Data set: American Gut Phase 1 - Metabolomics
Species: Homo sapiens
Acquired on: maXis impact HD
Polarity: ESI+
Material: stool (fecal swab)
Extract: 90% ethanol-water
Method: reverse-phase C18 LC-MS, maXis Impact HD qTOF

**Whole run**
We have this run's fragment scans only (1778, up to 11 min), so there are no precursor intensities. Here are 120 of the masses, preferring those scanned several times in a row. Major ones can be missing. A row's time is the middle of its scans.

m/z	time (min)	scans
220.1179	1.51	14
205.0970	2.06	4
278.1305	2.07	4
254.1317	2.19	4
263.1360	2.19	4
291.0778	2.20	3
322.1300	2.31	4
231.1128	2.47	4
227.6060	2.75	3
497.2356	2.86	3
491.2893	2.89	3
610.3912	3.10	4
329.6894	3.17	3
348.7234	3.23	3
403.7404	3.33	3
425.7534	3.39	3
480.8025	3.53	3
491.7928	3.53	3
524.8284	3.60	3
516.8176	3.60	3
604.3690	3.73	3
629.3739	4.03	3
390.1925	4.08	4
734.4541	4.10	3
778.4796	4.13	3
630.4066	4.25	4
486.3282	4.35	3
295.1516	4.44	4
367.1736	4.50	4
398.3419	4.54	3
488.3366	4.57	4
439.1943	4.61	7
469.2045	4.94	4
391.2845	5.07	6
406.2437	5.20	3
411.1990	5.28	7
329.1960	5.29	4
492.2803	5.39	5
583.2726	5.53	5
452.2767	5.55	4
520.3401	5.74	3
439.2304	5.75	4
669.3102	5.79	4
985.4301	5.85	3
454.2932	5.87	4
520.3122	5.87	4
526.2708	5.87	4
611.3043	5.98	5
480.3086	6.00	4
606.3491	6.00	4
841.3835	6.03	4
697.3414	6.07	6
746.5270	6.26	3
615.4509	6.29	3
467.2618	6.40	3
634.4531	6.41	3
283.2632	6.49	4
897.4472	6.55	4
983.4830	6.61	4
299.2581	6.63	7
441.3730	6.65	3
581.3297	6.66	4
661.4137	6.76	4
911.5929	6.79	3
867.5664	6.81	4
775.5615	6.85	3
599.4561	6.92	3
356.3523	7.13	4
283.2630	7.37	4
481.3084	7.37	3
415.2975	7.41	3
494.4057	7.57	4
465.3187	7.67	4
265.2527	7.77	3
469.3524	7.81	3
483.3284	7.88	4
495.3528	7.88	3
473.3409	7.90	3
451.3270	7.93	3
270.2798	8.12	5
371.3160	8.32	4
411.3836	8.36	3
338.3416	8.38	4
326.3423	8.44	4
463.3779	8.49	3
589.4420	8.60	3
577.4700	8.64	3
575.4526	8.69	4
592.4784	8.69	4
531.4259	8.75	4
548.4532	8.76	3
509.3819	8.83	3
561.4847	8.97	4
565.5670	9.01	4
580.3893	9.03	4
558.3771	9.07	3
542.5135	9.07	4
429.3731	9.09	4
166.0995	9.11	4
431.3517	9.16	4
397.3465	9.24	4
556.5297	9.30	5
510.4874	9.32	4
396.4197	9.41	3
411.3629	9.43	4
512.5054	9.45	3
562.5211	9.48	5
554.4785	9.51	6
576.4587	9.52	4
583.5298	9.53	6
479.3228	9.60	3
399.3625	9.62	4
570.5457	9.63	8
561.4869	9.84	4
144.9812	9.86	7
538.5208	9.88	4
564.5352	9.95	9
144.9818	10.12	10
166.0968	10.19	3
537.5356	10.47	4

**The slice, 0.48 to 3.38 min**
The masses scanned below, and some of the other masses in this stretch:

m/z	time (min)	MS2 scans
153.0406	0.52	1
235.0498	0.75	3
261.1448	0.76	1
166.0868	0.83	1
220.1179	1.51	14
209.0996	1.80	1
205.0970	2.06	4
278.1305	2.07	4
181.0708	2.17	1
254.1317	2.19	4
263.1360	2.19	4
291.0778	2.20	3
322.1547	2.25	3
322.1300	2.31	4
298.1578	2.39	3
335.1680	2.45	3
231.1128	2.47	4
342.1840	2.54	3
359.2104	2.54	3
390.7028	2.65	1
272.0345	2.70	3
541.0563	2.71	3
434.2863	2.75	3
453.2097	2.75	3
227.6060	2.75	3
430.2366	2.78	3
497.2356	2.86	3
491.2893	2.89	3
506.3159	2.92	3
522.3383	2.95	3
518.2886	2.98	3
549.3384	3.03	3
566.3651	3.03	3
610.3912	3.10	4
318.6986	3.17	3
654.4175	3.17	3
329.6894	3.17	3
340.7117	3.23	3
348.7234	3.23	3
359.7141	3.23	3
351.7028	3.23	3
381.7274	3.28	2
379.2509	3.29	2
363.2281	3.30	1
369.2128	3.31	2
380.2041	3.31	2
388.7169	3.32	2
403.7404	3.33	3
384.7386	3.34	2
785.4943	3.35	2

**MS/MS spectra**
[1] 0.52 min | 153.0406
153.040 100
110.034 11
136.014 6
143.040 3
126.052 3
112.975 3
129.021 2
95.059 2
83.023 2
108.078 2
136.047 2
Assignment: Ion C5H5N4O2+, likely [M+H]+ of C5H4N4O2; structure open.

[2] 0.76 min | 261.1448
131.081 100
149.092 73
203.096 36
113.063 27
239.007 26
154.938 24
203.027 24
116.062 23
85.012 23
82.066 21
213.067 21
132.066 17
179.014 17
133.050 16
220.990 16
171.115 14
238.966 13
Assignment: Ion C11H21N2O5+, likely [M+H]+ of C11H20N2O5; structure open.

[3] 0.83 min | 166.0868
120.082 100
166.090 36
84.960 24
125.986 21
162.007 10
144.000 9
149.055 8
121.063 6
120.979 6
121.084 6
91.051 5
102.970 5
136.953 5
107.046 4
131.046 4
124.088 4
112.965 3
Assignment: The ion is C9H12NO2+. This scan alone may not settle the call.

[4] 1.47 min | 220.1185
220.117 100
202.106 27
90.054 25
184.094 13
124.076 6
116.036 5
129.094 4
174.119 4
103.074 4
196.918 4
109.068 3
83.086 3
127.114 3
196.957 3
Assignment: The ion is C9H18NO5+. This scan alone may not settle the call.

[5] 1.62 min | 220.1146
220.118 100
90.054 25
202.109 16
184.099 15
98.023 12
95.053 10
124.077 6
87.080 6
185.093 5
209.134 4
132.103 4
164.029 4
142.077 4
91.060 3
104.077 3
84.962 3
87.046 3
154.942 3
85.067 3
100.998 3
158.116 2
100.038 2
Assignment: Formula: undetermined. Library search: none.

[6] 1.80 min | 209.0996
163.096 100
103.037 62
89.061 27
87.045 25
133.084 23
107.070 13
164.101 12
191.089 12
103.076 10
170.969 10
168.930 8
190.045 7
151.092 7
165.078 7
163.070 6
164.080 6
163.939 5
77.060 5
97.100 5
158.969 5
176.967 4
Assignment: Mass differences fit H2O to 191.089. Fragments with one fitting formula: 107.070 C4H11O3+. Formula: undetermined. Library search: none.

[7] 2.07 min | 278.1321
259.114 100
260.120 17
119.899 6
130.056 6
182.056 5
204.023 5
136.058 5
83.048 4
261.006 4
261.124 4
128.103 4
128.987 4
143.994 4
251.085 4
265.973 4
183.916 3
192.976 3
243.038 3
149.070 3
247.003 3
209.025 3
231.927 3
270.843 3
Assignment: [M+H-H2O]+ of C14H21N3O2S; a weak lead is sumatriptan, CNS(=O)(=O)Cc1ccc2[nH]cc(CCN(C)C)c2c1 or something close to it. This ion alone may not settle the call.
Annotated peaks:
259.114 = C14H17N3S+•
83.048 = C5H7O+

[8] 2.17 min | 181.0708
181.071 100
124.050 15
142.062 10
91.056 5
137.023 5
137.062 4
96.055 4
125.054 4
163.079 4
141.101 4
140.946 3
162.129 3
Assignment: Fragments with one fitting formula: 124.050 C5H6N3O+, 96.055 C4H6N3+. Formula: undetermined. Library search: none.

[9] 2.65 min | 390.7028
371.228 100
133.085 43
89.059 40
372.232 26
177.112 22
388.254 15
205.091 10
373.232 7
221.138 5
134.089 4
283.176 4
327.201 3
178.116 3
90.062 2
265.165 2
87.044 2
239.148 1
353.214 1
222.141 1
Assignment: Fragments with one fitting formula: 89.059 C4H9O2+. Formula: undetermined. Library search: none.

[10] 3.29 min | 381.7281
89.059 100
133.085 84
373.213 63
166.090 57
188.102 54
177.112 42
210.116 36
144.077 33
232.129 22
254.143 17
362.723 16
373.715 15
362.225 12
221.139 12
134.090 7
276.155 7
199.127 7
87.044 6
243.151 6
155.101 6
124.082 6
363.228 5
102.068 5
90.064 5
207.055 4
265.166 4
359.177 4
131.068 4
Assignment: Fragments with one fitting formula: 89.059 C4H9O2+, 87.044 C4H7O2+. Formula: undetermined. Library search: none.

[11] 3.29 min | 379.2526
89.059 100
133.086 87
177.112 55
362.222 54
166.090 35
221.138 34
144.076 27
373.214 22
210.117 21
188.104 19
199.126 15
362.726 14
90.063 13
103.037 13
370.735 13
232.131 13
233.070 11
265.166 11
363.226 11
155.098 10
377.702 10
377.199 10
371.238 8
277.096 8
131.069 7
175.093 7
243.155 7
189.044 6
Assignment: Fragments with one fitting formula: 144.076 C5H10N3O2+, 89.059 C4H9O2+. Formula: undetermined. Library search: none.

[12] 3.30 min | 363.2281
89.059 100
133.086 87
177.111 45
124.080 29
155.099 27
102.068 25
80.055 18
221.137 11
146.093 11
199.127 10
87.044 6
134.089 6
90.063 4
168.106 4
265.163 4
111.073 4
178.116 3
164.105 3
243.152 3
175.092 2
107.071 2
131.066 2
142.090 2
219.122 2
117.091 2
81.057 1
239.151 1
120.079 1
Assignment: Fragments with one fitting formula: 89.059 C4H9O2+, 87.044 C4H7O2+. Formula candidates: C20H31N2O4+ 0.42. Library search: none.

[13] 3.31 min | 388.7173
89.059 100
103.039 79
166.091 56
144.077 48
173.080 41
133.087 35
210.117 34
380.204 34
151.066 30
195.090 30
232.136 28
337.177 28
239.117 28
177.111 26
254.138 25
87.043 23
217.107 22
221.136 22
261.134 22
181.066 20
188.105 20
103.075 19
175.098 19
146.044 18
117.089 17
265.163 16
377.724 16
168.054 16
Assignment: Fragments with one fitting formula: 103.075 C5H11O2+, 103.039 C4H7O3+. Formula: undetermined. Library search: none.

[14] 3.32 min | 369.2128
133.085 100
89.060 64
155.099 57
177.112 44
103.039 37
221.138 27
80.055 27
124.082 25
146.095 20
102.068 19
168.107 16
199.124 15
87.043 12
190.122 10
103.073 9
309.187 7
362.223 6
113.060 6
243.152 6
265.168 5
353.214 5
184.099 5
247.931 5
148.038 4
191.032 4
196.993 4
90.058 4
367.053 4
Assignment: Likely magnesium adduct ion: MgC15H36NO5Cl+.

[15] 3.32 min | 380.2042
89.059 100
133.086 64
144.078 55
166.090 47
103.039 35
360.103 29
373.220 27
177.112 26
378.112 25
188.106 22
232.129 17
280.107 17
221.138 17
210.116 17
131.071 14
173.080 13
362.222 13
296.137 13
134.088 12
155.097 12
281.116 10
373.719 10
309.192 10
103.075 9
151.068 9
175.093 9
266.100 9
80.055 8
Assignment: Fragments with one fitting formula: 103.075 C5H11O2+, 103.039 C4H7O3+, 89.059 C4H9O2+. Formula: undetermined. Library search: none.

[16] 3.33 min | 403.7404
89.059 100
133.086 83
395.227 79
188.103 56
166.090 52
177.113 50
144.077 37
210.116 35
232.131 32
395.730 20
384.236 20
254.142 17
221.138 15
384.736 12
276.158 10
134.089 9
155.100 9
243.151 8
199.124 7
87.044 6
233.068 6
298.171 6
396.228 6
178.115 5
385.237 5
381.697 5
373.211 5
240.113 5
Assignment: Fragments with one fitting formula: 89.059 C4H9O2+, 87.044 C4H7O2+. Formula: undetermined. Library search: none.

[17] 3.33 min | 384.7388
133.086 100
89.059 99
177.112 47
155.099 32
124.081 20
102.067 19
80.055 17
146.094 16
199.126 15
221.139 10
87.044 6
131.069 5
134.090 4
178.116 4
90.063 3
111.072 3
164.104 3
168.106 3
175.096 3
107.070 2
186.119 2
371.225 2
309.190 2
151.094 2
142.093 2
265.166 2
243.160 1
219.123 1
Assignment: Fragments with one fitting formula: 89.059 C4H9O2+, 87.044 C4H7O2+. Formula: undetermined. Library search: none.

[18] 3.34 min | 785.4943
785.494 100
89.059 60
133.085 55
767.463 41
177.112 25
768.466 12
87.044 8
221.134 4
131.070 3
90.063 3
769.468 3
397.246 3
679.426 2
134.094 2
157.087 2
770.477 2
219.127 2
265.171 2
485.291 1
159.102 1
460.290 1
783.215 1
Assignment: Likely HO-PEG17-OH, OCCOCCOCCOCCOCCOCCOCCOCCOCCOCCOCCOCCOCCOCCOCCOCCOCCO (C34H70O18, [M+NH4]+). What was isolated is the M+1 isotope of that ion.

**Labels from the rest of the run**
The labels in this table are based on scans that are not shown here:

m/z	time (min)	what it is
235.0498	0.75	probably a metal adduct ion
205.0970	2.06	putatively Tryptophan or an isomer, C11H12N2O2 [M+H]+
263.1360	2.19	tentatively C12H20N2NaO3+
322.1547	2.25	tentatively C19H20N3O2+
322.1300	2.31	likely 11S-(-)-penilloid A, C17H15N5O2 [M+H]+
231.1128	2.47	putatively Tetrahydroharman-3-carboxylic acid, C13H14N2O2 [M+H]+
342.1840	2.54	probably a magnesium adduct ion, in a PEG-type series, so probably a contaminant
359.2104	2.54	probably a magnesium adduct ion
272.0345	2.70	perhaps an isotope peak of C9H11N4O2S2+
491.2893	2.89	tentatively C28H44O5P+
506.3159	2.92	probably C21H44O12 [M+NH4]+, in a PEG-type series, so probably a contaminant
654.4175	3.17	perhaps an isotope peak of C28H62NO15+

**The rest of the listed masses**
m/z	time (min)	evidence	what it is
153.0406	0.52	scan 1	probably C5H4N4O2 [M+H]+
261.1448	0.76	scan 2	probably C11H20N2O5 [M+H]+
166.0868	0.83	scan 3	probably C9H12NO2+
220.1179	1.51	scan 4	probably C9H18NO5+
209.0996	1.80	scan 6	unassigned
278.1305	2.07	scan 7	tentatively sumatriptan or an isomer, C14H21N3O2S [M+H-H2O]+
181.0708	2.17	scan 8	unassigned
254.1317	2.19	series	likely an ethoxylated polymer, one of a series with steps of C2H4O
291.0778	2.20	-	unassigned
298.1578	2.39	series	likely an ethoxylated polymer, one of a series with steps of C2H4O
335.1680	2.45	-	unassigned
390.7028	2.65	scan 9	unassigned
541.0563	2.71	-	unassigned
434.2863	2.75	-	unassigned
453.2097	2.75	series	likely an ethoxylated polymer, one of a series with steps of C2H4O
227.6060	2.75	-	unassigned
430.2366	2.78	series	likely an ethoxylated polymer, one of a series with steps of C2H4O
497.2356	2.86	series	likely an ethoxylated polymer, one of a series with steps of C2H4O
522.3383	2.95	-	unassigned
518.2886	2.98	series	likely an ethoxylated polymer, one of a series with steps of C2H4O
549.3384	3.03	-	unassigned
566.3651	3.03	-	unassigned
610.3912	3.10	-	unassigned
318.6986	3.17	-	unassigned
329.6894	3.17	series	likely an ethoxylated polymer, one of a series with steps of C2H4O
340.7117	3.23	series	likely an ethoxylated polymer, one of a series with steps of C2H4O
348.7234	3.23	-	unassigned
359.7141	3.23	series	likely an ethoxylated polymer, one of a series with steps of C2H4O
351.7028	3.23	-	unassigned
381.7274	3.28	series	likely an ethoxylated polymer, one of a series with steps of C2H4O
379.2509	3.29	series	likely an ethoxylated polymer, one of a series with steps of C2H4O
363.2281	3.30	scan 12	unassigned
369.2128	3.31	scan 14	probably a magnesium adduct ion, in a PEG-type series, so probably a contaminant
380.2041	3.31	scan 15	unassigned
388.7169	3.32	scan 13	unassigned
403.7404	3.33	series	likely an ethoxylated polymer, one of a series with steps of C2H4O
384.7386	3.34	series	likely an ethoxylated polymer, one of a series with steps of C2H4O
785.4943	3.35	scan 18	perhaps an isotope peak of C34H74NO18+